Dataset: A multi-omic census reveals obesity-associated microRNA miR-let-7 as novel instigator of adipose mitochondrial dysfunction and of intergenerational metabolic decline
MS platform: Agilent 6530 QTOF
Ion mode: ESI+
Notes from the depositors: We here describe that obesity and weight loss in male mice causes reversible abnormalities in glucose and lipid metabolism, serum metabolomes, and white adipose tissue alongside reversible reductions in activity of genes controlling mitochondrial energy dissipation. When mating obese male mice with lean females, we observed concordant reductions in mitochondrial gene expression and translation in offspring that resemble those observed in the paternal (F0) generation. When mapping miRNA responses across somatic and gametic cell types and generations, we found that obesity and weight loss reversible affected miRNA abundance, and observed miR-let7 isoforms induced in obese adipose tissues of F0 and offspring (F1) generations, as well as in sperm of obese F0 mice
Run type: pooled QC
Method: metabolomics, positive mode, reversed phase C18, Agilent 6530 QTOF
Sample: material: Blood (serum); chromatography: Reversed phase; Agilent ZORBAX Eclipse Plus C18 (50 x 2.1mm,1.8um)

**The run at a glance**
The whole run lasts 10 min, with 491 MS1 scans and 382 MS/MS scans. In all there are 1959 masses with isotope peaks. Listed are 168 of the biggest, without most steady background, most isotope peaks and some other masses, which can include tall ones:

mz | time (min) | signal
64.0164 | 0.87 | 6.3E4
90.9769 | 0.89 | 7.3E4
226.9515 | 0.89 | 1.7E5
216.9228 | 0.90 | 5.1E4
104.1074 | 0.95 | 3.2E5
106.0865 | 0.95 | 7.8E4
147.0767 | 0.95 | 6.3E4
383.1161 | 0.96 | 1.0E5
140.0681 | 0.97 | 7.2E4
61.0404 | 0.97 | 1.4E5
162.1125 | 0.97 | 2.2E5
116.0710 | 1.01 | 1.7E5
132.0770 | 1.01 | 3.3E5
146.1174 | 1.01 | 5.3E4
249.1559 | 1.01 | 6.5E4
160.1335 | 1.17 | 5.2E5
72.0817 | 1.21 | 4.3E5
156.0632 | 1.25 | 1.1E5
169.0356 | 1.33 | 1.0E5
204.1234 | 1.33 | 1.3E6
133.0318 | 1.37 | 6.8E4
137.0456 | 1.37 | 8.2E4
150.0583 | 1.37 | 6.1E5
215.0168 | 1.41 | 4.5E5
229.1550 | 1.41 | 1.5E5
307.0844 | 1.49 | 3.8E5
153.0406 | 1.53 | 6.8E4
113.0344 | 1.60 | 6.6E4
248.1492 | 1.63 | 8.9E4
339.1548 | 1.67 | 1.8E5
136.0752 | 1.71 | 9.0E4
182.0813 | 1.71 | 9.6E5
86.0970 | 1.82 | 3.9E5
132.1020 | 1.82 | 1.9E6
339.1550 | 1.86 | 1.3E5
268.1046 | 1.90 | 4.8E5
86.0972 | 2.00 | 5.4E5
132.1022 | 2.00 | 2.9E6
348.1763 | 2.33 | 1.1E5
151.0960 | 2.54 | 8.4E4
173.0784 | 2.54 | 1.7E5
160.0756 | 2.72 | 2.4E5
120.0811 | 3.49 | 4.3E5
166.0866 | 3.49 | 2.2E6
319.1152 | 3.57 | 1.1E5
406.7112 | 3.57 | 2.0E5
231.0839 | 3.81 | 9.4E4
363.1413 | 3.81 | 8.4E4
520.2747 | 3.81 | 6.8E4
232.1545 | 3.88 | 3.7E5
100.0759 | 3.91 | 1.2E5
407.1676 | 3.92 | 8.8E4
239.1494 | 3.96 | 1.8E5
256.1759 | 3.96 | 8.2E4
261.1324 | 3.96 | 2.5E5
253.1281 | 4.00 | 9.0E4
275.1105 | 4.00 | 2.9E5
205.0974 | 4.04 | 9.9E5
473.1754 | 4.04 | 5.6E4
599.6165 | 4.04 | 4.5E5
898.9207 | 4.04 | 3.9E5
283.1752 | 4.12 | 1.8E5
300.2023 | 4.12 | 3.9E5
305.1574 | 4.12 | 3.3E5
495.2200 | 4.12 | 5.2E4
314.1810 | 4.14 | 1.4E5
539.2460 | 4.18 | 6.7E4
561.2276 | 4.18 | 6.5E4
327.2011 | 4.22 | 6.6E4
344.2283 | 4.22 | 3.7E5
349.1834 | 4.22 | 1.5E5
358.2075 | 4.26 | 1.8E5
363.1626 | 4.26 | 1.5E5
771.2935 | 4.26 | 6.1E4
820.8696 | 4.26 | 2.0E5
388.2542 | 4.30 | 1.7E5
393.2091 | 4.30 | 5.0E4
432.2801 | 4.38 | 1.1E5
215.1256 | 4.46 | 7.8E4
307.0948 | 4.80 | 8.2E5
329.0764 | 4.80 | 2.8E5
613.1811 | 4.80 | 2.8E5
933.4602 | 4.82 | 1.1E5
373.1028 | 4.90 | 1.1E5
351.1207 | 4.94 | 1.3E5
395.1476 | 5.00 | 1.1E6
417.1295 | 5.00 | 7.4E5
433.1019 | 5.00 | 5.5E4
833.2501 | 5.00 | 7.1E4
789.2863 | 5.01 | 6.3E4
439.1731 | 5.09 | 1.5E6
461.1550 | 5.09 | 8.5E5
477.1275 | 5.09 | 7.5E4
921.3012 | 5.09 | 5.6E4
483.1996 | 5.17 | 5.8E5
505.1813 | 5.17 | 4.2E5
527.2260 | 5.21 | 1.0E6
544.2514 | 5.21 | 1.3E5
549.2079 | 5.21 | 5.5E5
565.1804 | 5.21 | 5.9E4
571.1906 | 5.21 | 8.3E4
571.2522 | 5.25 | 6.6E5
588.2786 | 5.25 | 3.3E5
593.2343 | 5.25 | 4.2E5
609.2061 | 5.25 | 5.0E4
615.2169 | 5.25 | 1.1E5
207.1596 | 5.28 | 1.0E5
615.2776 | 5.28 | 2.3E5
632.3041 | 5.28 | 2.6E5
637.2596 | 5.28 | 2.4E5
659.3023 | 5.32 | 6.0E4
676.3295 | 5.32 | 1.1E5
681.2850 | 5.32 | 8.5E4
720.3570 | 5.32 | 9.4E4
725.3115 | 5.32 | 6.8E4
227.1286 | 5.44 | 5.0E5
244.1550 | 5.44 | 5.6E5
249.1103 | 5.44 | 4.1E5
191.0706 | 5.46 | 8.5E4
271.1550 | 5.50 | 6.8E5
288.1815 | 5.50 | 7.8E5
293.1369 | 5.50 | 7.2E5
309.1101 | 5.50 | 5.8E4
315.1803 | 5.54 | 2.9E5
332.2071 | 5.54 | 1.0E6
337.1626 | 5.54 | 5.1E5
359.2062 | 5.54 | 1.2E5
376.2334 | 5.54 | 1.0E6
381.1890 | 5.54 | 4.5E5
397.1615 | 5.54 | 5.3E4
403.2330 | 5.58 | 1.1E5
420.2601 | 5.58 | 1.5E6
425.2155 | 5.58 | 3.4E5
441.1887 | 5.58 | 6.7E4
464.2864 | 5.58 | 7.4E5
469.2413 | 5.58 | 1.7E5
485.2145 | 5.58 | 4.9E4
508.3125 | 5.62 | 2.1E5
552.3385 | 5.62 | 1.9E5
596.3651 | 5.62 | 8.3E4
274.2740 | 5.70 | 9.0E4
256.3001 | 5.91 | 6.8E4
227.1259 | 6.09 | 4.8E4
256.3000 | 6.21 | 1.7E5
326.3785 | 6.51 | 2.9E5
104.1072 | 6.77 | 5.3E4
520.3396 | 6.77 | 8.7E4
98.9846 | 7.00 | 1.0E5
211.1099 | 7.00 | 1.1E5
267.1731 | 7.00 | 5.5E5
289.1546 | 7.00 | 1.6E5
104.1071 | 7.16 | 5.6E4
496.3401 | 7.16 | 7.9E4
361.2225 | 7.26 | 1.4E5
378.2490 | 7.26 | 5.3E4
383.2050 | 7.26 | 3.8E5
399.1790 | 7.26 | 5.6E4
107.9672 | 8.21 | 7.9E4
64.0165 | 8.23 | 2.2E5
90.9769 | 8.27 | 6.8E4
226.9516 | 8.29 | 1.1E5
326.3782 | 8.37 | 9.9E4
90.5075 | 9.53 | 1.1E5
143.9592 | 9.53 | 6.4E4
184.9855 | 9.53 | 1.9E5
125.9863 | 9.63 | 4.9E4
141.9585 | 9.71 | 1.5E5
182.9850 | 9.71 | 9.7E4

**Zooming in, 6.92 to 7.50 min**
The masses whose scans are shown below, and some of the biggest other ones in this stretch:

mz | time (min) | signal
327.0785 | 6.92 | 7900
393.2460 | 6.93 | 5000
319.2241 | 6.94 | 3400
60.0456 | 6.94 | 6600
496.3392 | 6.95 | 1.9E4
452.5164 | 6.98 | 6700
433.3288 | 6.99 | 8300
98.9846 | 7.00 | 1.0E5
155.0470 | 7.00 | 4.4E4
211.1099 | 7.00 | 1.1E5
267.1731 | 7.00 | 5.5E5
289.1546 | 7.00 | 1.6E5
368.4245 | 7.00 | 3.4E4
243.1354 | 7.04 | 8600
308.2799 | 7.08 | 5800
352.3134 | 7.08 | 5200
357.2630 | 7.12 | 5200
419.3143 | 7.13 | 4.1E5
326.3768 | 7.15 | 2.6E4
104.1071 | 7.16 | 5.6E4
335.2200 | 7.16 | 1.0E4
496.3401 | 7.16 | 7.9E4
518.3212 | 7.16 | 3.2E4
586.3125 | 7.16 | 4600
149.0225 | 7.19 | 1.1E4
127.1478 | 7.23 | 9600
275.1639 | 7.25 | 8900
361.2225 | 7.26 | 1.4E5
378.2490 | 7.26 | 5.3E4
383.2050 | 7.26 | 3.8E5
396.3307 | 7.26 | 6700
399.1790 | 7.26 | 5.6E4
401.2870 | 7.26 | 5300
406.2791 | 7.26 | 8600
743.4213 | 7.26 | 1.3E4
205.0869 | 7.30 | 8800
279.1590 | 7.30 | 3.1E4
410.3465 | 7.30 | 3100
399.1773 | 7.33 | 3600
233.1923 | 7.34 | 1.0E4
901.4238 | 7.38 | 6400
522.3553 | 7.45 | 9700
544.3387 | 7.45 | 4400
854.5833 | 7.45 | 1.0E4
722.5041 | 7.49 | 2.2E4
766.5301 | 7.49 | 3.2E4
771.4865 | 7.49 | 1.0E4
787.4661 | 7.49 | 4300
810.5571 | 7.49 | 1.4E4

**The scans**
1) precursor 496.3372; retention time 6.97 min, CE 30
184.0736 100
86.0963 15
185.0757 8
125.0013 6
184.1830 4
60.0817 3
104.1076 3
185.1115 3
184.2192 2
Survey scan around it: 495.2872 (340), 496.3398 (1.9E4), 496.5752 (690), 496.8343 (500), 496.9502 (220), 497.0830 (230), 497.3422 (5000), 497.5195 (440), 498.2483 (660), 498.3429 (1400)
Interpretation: [M+H]+ of LPC 16:0, C24H50NO7P (rule-based lipid annotation).
Assigned peaks: 86.0963 = C5H12N+; 184.0736 = C5H15NO4P+

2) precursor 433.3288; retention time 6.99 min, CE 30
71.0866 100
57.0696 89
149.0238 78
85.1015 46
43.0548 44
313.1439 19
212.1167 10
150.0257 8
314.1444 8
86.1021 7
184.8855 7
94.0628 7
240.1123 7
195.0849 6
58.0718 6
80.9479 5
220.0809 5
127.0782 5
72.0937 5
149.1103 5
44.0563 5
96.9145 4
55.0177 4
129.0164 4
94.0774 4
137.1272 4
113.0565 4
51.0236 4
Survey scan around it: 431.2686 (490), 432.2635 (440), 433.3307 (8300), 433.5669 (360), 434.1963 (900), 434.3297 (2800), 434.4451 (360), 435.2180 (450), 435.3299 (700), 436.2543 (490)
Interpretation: Ion formula probably C27H45O4+. This spectrum alone may not be enough to confirm it.
Assigned peaks: 43.0548 = C3H7+; 55.0177 = C3H3O+; 57.0696 = C4H9+; 71.0866 = C5H11+; 85.1015 = C6H13+; 149.0238 = C8H5O3+

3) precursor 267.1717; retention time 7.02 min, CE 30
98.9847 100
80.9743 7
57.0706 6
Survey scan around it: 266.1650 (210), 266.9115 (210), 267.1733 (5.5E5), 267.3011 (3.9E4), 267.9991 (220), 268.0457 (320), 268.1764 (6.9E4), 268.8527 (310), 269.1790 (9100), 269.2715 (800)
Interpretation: [M+H]+ of C12H27O4P; best candidate, uncertain: Tributyl phosphate, CCCCOP(=O)(OCCCC)OCCCC.
Ranked candidates for C12H27O4P [M+H]+: Tributyl phosphate, CCCCOP(=O)(OCCCC)OCCCC 51%; Triisobutyl phosphate, CC(C)COP(=O)(OCC(C)C)OCC(C)C 6%; other 43%
Assigned peaks: 57.0706 = C4H9+; 80.9743 = H2O3P+; 98.9847 = H4O4P+

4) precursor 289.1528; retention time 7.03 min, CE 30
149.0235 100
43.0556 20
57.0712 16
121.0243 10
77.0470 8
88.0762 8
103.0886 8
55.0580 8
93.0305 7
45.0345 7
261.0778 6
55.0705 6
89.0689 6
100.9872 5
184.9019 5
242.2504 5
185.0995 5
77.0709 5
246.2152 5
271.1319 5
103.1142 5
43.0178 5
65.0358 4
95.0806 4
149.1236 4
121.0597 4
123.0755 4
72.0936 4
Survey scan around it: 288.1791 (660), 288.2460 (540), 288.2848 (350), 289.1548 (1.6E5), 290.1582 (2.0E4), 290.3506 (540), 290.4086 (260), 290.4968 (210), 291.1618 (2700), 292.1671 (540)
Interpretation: Appears at about the same time as scan 3, and the two masses fit one molecule, C12H27O4P, as [M+H]+ there and [M+Na]+ here. So this ion is probably C12H27NaO4P+.

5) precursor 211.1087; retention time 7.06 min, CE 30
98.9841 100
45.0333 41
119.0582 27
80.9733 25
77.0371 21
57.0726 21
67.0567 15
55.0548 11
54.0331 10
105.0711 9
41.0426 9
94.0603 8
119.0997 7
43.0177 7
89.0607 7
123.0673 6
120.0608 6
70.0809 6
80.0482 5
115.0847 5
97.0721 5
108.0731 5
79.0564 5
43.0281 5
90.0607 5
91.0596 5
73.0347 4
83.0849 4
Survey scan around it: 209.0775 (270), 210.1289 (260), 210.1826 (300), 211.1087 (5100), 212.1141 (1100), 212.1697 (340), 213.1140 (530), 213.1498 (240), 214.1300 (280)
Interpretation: The ion is C8H20O4P+.
Ranked candidates for C8H19O4P [M+H]+: Di-n-butyl phosphate, CCCCOP(=O)(O)OCCCC 28%; 2-Ethylhexyl dihydrogen phosphate, CCCCC(CC)COP(=O)(O)O 11%; other 61%
Assigned peaks: 43.0177 = C2H3O+; 45.0333 = C2H5O+; 55.0548 = C4H7+; 80.9733 = H2O3P+; 83.0849 = C6H11+; 98.9841 = H4O4P+

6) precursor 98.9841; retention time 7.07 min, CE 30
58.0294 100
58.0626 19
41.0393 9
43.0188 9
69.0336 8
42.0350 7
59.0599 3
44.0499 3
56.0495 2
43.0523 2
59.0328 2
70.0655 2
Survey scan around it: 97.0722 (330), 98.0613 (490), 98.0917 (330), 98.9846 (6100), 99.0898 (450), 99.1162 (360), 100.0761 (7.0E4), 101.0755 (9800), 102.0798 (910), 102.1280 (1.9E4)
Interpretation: Elutes with scan 3, which has this ion among its fragments, so it may be a piece formed before the scan. Going by this scan only: The ion is H4O4P+. Possibly formed in the source. Some main peaks are unassigned, so the spectrum may be mixed.

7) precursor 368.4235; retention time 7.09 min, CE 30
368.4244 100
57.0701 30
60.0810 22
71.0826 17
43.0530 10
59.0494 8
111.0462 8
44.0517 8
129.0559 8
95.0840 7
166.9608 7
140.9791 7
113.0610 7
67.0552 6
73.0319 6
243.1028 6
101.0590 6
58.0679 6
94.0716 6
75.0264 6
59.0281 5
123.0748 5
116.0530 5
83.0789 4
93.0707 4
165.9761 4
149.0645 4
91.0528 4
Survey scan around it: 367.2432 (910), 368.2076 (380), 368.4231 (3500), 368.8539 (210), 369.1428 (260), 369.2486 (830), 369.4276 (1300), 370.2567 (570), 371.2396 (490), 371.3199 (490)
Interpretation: Ion formula probably C25H54N+. This spectrum alone may not be enough to confirm it.

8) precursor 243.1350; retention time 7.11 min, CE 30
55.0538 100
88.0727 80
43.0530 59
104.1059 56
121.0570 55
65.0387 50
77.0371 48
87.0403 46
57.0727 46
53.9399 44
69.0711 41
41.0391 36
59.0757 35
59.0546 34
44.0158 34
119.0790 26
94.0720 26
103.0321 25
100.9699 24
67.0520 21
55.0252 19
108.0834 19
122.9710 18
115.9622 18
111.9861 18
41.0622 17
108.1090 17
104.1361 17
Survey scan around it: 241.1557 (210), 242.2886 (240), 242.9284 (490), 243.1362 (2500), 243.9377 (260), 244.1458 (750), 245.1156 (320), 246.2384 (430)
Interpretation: Low-mass fragments fit 65.0387 C5H5+, 55.0538 C4H7+, 41.0391 C3H5+.

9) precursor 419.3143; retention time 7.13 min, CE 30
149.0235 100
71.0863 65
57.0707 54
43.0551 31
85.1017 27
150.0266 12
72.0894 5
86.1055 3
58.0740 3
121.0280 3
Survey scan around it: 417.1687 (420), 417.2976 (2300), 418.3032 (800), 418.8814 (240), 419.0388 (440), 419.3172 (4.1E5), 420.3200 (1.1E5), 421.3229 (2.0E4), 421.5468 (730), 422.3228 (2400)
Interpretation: Tentatively Diisononyl phthalate, CC(C)CCCCCCOC(=O)c1ccccc1C(=O)OCCCCCCC(C)C or a related isomer (C26H42O4, [M+H]+).
Assigned peaks: 43.0551 = C3H7+; 57.0707 = C4H9+; 71.0863 = C5H11+; 85.1017 = C6H13+; 149.0235 = C8H5O3+

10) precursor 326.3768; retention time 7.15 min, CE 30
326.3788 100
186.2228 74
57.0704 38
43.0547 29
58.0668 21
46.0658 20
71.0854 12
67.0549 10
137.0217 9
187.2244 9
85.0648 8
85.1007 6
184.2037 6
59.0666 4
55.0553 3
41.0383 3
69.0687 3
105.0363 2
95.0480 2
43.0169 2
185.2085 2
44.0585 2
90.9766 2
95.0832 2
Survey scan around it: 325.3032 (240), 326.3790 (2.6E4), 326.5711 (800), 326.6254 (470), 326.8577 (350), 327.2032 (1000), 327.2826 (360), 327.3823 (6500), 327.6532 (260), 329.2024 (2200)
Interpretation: Tentatively Didecyl-dimethylammonium, CCCCCCCCCC[N+](C)(C)CCCCCCCCCC or a related isomer (C22H48N, [M]+). Class: Organonitrogen compounds.
Ranked candidates for C22H48N [M]+: Didecyl-dimethylammonium, CCCCCCCCCC[N+](C)(C)CCCCCCCCCC 35%; other 65%
Assigned peaks: 41.0383 = C3H5+; 43.0547 = C3H7+; 46.0658 = C2H8N+; 55.0553 = C4H7+; 57.0704 = C4H9+; 71.0854 = C5H11+; 85.1007 = C6H13+; 186.2228 = C12H28N+; 326.3788 = precursor

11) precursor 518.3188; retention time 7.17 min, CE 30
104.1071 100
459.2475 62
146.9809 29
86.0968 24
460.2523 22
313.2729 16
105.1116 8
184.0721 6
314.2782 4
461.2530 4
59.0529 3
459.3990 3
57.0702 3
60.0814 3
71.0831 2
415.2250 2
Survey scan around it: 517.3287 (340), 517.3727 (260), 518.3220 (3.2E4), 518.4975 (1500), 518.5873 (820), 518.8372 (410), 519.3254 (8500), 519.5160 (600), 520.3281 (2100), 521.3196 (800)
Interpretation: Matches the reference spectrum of LPC 16:0: C24H50NO7P, ion [M+Na]+.
Assigned peaks: 57.0702 = C4H9+; 60.0814 = C3H10N+; 86.0968 = C5H12N+; 104.1071 = C5H14NO+; 313.2729 = C19H37O3+; 459.2475 = C21H41NaO7P+ loss of C3H9N

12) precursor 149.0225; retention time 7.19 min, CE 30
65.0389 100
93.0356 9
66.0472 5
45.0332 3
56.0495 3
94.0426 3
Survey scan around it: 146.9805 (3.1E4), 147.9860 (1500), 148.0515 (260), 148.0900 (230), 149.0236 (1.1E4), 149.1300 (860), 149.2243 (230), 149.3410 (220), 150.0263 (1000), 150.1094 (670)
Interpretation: Ion formula probably C8H5O3+.
Assigned peaks: 65.0389 = C5H5+ loss of C3O3

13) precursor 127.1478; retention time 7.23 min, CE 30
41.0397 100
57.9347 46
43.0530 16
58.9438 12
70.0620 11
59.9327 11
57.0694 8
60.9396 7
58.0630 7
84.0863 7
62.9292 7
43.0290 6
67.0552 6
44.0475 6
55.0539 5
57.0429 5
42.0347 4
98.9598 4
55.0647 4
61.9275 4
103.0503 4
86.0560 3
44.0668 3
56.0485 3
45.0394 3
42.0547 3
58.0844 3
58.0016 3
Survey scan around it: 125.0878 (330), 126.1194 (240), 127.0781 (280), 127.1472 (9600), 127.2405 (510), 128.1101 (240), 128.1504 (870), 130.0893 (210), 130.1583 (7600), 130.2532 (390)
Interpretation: Ion formula probably C9H19+.

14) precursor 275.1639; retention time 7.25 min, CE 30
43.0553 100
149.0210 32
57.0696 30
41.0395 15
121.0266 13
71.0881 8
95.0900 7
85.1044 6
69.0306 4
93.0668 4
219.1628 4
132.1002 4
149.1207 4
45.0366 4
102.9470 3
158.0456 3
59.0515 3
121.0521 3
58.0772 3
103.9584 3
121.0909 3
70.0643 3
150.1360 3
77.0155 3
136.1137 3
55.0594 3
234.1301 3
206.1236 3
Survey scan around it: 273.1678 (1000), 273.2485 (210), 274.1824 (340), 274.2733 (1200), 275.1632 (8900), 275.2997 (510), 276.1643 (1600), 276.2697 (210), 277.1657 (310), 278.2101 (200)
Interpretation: Ion formula probably C17H23O3+. This scan alone may not settle the call.

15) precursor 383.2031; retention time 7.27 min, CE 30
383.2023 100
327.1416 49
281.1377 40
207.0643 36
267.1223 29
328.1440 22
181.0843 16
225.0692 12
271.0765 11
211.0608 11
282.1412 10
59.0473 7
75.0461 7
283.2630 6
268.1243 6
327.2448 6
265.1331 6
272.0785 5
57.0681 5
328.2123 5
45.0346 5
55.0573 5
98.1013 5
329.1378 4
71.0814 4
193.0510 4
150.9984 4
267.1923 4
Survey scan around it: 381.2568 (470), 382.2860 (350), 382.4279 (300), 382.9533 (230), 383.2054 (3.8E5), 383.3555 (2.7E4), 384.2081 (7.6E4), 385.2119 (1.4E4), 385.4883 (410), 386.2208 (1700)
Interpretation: Ion formula probably C18H32NaO7+. This scan alone may not settle the call.

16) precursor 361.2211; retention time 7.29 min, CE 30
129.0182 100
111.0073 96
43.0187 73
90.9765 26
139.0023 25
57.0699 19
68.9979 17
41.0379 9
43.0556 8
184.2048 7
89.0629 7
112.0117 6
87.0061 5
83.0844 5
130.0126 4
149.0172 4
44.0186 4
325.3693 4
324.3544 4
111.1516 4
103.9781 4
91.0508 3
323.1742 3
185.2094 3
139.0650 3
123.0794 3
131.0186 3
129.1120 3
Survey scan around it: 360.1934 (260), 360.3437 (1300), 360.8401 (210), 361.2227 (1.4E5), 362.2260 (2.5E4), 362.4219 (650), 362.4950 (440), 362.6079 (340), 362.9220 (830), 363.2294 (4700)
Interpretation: Comes out with scan 15, and together they fit one molecule, C18H32O7, as [M+Na]+ there and [M+H]+ here. That would make the ion C18H33O7+.
Ranked candidates for C18H32O7 [M+H]+: Tributyl citrate, CCCCOC(=O)CC(O)(CC(=O)OCCCC)C(=O)OCCCC 26%; tris(2-methylpropyl) 2-hydroxypropane-1,2,3-tricarboxylate, CC(C)COC(=O)CC(O)(CC(=O)OCC(C)C)C(=O)OCC(C)C 5%; 5-hexoxy-3-hexoxycarbonyl-3-hydroxy-5-oxopentanoic acid, CCCCCCOC(=O)CC(O)(CC(=O)O)C(=O)OCCCCCC 3%; other 66%
Assigned peaks: 41.0379 = C3H5+; 43.0187 = C2H3O+; 57.0699 = C4H9+; 68.9979 = C3HO2+; 111.0073 = C5H3O3+; 129.0182 = C5H5O4+

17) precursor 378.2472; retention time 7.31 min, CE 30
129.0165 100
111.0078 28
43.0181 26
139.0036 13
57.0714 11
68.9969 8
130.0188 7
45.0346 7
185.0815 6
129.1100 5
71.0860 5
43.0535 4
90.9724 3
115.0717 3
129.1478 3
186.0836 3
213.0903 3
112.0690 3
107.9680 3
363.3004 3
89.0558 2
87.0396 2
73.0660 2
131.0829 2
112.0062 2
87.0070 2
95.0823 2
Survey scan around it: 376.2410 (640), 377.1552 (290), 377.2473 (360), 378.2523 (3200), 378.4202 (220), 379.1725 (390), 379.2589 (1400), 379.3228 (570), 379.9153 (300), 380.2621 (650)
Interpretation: Appears at about the same time as scan 16, and together they fit one molecule, C18H32O7, as [M+H]+ there and [M+NH4]+ here. The ion is then C18H36NO7+.

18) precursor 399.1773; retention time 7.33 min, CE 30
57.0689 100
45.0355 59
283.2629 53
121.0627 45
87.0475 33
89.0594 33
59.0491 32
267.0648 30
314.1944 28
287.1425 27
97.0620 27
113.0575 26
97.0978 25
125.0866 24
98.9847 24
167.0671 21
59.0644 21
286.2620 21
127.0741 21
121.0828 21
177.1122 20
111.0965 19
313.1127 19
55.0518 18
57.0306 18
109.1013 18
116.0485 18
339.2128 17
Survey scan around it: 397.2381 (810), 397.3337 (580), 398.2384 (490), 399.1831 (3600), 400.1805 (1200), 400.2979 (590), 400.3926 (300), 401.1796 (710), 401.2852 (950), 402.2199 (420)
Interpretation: Ion formula probably C18H32KO7+. This ion alone may not settle the call. Some main peaks are unassigned, so the spectrum may be mixed.

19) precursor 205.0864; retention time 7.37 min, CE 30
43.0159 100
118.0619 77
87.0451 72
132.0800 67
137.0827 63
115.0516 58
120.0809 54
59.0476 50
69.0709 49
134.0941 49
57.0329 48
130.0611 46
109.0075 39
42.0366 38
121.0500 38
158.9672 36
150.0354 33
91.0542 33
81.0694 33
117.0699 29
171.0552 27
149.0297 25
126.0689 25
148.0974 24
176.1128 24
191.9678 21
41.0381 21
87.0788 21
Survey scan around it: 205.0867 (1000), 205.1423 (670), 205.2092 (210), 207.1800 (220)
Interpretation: Low-mass fragments fit 117.0699 C9H9+, 91.0542 C7H7+, 81.0694 C6H9+, 57.0329 C3H5O+, 41.0381 C3H5+.

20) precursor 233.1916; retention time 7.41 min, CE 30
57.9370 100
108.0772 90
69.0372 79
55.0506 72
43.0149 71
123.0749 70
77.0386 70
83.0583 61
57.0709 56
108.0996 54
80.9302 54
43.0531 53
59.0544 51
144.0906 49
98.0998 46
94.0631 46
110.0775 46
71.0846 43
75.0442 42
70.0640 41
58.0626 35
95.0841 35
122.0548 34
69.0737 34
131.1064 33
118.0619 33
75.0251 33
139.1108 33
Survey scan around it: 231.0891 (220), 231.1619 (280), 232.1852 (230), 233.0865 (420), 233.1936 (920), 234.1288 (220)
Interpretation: Low-mass fragments fit 77.0386 C6H5+.

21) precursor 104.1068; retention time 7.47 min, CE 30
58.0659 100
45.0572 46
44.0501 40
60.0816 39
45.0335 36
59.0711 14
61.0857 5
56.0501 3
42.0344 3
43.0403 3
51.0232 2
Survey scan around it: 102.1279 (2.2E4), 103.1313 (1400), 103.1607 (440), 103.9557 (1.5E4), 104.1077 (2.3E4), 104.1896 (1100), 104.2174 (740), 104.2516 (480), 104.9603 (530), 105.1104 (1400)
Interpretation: This mass peaks at the same time as that of scan 11, whose fragments include this mass, so it may be a piece broken off in the ion source. Without that clue: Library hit: Choline; C5H14NO; [M]+; C[N+](C)(C)CCO.
Assigned peaks: 44.0501 = C2H6N+ loss of C3H8O; 45.0335 = C2H5O+ loss of C3H9N; 58.0659 = C3H8N+ dimethyliminium; 60.0816 = C3H10N+ protonated trimethylamine

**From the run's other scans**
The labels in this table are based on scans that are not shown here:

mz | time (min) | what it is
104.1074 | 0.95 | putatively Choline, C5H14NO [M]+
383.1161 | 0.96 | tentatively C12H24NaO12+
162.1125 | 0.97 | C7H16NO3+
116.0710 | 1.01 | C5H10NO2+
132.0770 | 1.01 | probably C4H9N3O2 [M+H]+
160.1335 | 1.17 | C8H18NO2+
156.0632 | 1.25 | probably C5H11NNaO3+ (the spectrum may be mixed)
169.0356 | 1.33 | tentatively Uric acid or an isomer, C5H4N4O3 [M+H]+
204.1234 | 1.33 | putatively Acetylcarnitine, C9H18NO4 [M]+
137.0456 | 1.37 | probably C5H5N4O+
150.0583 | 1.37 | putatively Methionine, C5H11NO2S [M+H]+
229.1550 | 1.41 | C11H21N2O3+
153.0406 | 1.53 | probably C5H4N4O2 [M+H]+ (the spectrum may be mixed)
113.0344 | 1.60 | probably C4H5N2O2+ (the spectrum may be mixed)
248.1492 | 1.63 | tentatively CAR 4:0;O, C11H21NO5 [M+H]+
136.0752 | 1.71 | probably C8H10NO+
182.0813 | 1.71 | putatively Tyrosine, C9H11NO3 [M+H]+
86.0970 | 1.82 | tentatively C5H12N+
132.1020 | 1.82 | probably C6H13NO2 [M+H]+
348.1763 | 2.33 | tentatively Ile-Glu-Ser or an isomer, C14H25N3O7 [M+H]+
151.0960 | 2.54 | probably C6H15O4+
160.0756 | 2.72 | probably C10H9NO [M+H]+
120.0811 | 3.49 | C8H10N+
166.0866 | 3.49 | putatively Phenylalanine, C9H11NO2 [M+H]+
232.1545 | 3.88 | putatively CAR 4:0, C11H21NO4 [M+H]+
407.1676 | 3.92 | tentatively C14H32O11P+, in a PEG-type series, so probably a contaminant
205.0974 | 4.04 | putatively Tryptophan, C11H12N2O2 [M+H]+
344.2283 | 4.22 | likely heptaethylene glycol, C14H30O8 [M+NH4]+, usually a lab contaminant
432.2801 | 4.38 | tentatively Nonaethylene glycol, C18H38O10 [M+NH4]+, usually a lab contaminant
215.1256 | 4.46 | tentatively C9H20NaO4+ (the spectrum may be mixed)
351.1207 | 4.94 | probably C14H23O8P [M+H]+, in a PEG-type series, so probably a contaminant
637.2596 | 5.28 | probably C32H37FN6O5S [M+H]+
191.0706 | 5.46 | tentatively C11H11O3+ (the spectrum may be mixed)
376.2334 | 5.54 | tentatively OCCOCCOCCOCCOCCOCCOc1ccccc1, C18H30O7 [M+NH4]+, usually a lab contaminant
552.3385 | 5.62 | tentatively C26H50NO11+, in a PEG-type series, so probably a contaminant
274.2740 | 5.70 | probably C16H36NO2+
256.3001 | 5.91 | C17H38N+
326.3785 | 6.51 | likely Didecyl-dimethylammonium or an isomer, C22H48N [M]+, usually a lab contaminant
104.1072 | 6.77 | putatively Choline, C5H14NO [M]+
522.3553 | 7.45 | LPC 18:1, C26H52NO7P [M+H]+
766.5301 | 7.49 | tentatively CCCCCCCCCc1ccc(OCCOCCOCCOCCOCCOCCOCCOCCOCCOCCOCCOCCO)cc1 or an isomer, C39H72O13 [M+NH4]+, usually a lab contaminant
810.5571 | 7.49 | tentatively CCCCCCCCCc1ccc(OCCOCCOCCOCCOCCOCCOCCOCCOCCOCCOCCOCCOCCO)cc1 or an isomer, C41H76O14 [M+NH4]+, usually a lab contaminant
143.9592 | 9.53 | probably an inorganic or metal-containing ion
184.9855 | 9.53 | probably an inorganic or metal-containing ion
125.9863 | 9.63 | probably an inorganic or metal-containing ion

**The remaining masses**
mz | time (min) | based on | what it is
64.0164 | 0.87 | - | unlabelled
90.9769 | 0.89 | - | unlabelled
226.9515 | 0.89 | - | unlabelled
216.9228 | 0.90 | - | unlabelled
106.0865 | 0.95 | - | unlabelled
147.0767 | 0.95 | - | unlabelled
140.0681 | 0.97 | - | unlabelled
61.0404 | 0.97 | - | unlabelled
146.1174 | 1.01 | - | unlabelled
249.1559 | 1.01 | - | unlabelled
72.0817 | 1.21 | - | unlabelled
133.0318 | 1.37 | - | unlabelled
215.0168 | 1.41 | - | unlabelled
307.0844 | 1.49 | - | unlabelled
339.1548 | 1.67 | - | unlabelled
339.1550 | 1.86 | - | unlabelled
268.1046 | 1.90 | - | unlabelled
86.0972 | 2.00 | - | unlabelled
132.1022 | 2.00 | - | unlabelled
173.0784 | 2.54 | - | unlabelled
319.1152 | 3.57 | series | likely an ethoxylated polymer, in a series 44.026 Da apart in neutral mass
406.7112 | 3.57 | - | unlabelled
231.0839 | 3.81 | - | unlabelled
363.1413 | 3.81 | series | likely an ethoxylated polymer, in a series 44.026 Da apart in neutral mass
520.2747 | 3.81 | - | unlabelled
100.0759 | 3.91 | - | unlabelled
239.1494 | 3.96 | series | likely an ethoxylated polymer, in a series 44.026 Da apart in neutral mass
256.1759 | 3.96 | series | likely an ethoxylated polymer, in a series 44.026 Da apart in neutral mass
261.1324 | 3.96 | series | likely an ethoxylated polymer, in a series 44.026 Da apart in neutral mass
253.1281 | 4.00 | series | likely an ethoxylated polymer, in a series 44.026 Da apart in neutral mass
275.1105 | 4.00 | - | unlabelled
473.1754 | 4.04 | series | likely an ethoxylated polymer, in a series 44.026 Da apart in neutral mass
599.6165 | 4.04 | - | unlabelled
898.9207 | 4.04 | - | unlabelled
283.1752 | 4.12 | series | likely an ethoxylated polymer, in a series 44.026 Da apart in neutral mass
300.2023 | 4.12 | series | likely an ethoxylated polymer, in a series 44.026 Da apart in neutral mass
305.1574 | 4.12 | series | likely an ethoxylated polymer, in a series 44.026 Da apart in neutral mass
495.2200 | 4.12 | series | likely an ethoxylated polymer, in a series 44.026 Da apart in neutral mass
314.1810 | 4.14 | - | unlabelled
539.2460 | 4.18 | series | likely an ethoxylated polymer, in a series 44.026 Da apart in neutral mass
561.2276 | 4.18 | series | likely an ethoxylated polymer, in a series 44.026 Da apart in neutral mass
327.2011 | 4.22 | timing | probably [M+H]+ of the molecule that gives 344.2283 (likely heptaethylene glycol), usually a lab contaminant
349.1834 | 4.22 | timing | probably [M+Na]+ of the molecule that gives 344.2283 (likely heptaethylene glycol), usually a lab contaminant
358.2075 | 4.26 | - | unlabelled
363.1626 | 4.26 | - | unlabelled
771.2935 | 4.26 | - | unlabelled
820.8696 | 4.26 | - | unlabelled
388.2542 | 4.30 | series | likely an ethoxylated polymer, in a series 44.026 Da apart in neutral mass
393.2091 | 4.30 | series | likely an ethoxylated polymer, in a series 44.026 Da apart in neutral mass
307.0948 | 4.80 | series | likely an ethoxylated polymer, in a series 44.026 Da apart in neutral mass
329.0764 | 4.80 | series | likely an ethoxylated polymer, in a series 44.026 Da apart in neutral mass
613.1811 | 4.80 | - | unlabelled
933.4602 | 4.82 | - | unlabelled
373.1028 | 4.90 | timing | probably [M+Na]+ of the molecule that gives 351.1207 (C14H23O8P), in a PEG-type series, so probably a contaminant
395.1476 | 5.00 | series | likely an ethoxylated polymer, in a series 44.026 Da apart in neutral mass
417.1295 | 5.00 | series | likely an ethoxylated polymer, in a series 44.026 Da apart in neutral mass
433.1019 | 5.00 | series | likely an ethoxylated polymer, in a series 44.026 Da apart in neutral mass
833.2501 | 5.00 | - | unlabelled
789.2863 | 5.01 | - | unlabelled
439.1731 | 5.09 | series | likely an ethoxylated polymer, in a series 44.026 Da apart in neutral mass
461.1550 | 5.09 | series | likely an ethoxylated polymer, in a series 44.026 Da apart in neutral mass
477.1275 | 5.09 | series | likely an ethoxylated polymer, in a series 44.026 Da apart in neutral mass
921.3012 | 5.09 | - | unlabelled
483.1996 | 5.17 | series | likely an ethoxylated polymer, in a series 44.026 Da apart in neutral mass
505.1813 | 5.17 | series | likely an ethoxylated polymer, in a series 44.026 Da apart in neutral mass
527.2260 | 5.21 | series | likely an ethoxylated polymer, in a series 44.026 Da apart in neutral mass
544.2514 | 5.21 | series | likely an ethoxylated polymer, in a series 44.026 Da apart in neutral mass
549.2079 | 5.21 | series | likely an ethoxylated polymer, in a series 44.026 Da apart in neutral mass
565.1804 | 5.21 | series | likely an ethoxylated polymer, in a series 44.026 Da apart in neutral mass
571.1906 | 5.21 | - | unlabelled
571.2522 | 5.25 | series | likely an ethoxylated polymer, in a series 44.026 Da apart in neutral mass
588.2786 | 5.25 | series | likely an ethoxylated polymer, in a series 44.026 Da apart in neutral mass
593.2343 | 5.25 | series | likely an ethoxylated polymer, in a series 44.026 Da apart in neutral mass
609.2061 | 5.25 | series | likely an ethoxylated polymer, in a series 44.026 Da apart in neutral mass
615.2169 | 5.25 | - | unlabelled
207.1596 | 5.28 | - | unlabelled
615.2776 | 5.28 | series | likely an ethoxylated polymer, in a series 44.026 Da apart in neutral mass
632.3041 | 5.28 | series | likely an ethoxylated polymer, in a series 44.026 Da apart in neutral mass
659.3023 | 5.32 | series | likely an ethoxylated polymer, in a series 44.026 Da apart in neutral mass
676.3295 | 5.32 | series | likely an ethoxylated polymer, in a series 44.026 Da apart in neutral mass
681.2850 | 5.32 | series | likely an ethoxylated polymer, in a series 44.026 Da apart in neutral mass
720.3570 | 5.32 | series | likely an ethoxylated polymer, in a series 44.026 Da apart in neutral mass
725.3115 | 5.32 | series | likely an ethoxylated polymer, in a series 44.026 Da apart in neutral mass
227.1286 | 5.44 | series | likely an ethoxylated polymer, in a series 44.026 Da apart in neutral mass
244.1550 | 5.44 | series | likely an ethoxylated polymer, in a series 44.026 Da apart in neutral mass
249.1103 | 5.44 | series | likely an ethoxylated polymer, in a series 44.026 Da apart in neutral mass
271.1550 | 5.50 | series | likely an ethoxylated polymer, in a series 44.026 Da apart in neutral mass
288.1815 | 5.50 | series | likely an ethoxylated polymer, in a series 44.026 Da apart in neutral mass
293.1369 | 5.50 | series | likely an ethoxylated polymer, in a series 44.026 Da apart in neutral mass
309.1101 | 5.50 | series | likely an ethoxylated polymer, in a series 44.026 Da apart in neutral mass
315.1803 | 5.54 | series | likely an ethoxylated polymer, in a series 44.026 Da apart in neutral mass
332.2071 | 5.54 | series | likely an ethoxylated polymer, in a series 44.026 Da apart in neutral mass
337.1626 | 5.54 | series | likely an ethoxylated polymer, in a series 44.026 Da apart in neutral mass
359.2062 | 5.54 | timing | probably [M+H]+ of the molecule that gives 376.2334 (tentatively OCCOCCOCCOCCOCCOCCOc1ccccc1), usually a lab contaminant
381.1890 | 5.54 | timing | probably [M+Na]+ of the molecule that gives 376.2334 (tentatively OCCOCCOCCOCCOCCOCCOc1ccccc1), usually a lab contaminant
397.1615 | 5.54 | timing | probably [M+K]+ of the molecule that gives 376.2334 (tentatively OCCOCCOCCOCCOCCOCCOc1ccccc1), usually a lab contaminant
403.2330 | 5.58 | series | likely an ethoxylated polymer, in a series 44.026 Da apart in neutral mass
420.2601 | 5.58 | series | likely an ethoxylated polymer, in a series 44.026 Da apart in neutral mass
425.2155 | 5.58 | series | likely an ethoxylated polymer, in a series 44.026 Da apart in neutral mass
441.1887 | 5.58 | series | likely an ethoxylated polymer, in a series 44.026 Da apart in neutral mass
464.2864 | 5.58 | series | likely an ethoxylated polymer, in a series 44.026 Da apart in neutral mass
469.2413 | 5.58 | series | likely an ethoxylated polymer, in a series 44.026 Da apart in neutral mass
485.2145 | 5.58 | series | likely an ethoxylated polymer, in a series 44.026 Da apart in neutral mass
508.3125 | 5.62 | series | likely an ethoxylated polymer, in a series 44.026 Da apart in neutral mass
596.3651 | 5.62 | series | likely an ethoxylated polymer, in a series 44.026 Da apart in neutral mass
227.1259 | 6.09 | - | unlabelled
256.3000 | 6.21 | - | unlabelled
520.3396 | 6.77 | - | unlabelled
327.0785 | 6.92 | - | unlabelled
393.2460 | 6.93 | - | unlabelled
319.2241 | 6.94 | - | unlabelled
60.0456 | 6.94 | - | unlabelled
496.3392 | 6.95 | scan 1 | LPC 16:0, C24H50NO7P [M+H]+
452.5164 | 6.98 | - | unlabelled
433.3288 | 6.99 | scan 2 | tentatively C27H45O4+
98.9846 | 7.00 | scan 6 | probably H4O4P+ (the spectrum may be mixed)
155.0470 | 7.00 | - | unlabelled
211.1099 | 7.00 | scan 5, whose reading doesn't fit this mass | unlabelled
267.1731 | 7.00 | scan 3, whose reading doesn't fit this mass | unlabelled
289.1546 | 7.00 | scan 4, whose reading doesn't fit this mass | unlabelled
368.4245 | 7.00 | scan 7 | tentatively C25H54N+
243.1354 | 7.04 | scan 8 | unlabelled
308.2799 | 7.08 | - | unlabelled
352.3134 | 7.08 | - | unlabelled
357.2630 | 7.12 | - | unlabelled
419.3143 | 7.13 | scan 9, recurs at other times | tentatively Diisononyl phthalate or an isomer, C26H42O4 [M+H]+, usually a lab contaminant (perhaps background, or a peak's tail)
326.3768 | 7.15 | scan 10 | tentatively Didecyl-dimethylammonium or an isomer, C22H48N [M]+, usually a lab contaminant
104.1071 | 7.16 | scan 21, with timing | putatively Choline, C5H14NO [M]+, though it may just be an in-source fragment of the molecule that gives 518.3212 (putatively LPC 16:0)
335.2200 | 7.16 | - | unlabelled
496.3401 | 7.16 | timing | probably [M+H]+ of the molecule that gives 518.3212 (putatively LPC 16:0)
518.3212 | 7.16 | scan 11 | putatively LPC 16:0, C24H50NO7P [M+Na]+
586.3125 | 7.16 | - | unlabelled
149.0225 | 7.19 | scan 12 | tentatively C8H5O3+
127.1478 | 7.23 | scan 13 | tentatively C9H19+
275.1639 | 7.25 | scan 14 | tentatively C17H23O3+
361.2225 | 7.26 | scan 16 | probably C18H32O7 [M+H]+
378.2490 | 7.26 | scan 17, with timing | probably [M+NH4]+ of the molecule that gives 361.2225 (C18H32O7)
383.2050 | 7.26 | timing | probably [M+Na]+ of the molecule that gives 361.2225 (C18H32O7)
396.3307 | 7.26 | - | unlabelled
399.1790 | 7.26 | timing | probably [M+K]+ of the molecule that gives 361.2225 (C18H32O7)
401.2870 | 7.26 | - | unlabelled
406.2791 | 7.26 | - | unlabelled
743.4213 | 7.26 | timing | probably [2M+Na]+ of the molecule that gives 361.2225 (C18H32O7)
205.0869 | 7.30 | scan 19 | unlabelled
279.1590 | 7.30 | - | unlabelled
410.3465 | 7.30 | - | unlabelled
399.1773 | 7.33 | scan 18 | tentatively C18H32KO7+ (the spectrum may be mixed)
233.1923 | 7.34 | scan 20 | unlabelled
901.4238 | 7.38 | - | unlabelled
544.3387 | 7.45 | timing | probably [M+Na]+ of the molecule that gives 522.3553 (LPC 18:1)
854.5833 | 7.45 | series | likely an ethoxylated polymer, in a series 44.026 Da apart in neutral mass
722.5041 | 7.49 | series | likely an ethoxylated polymer, in a series 44.026 Da apart in neutral mass
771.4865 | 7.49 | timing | probably [M+Na]+ of the molecule that gives 766.5301 (C39H72O13), usually a lab contaminant
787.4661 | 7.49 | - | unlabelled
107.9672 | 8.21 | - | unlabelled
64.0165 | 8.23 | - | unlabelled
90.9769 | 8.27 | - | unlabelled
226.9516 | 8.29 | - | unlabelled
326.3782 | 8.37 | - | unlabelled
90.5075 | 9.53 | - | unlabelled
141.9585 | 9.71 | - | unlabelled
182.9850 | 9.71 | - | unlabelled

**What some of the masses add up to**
- At 4.22 min, 3 masses probably come from one molecule, likely heptaethylene glycol (C14H30O8), usually a lab contaminant: 344.2283 [M+NH4]+, 327.2011 [M+H]+ and 349.1834 [M+Na]+.
- At 4.94 min, 2 masses probably come from one molecule, C14H23O8P, in a PEG-type series, so probably a contaminant: 351.1207 [M+H]+ and 373.1028 [M+Na]+.
- At 5.54 min, 4 masses probably come from one molecule, tentatively OCCOCCOCCOCCOCCOCCOc1ccccc1 (C18H30O7), usually a lab contaminant: 376.2334 [M+NH4]+, 359.2062 [M+H]+, 381.1890 [M+Na]+ and 397.1615 [M+K]+.
- At 7.16 min, 2 masses probably come from one molecule, putatively LPC 16:0 (C24H50NO7P): 518.3212 [M+Na]+ and 496.3401 [M+H]+.
- At 7.26 min, 5 masses probably come from one molecule, C18H32O7: 361.2225 [M+H]+, 383.2050 [M+Na]+, 378.2490 [M+NH4]+, 399.1790 [M+K]+ and 743.4213 [2M+Na]+.
- At 7.45 min, 2 masses probably come from one molecule, LPC 18:1 (C26H52NO7P): 522.3553 [M+H]+ and 544.3387 [M+Na]+.
- At 7.49 min, 2 masses probably come from one molecule, tentatively CCCCCCCCCc1ccc(OCCOCCOCCOCCOCCOCCOCCOCCOCCOCCOCCOCCO)cc1 or an isomer (C39H72O13), usually a lab contaminant: 766.5301 [M+NH4]+ and 771.4865 [M+Na]+.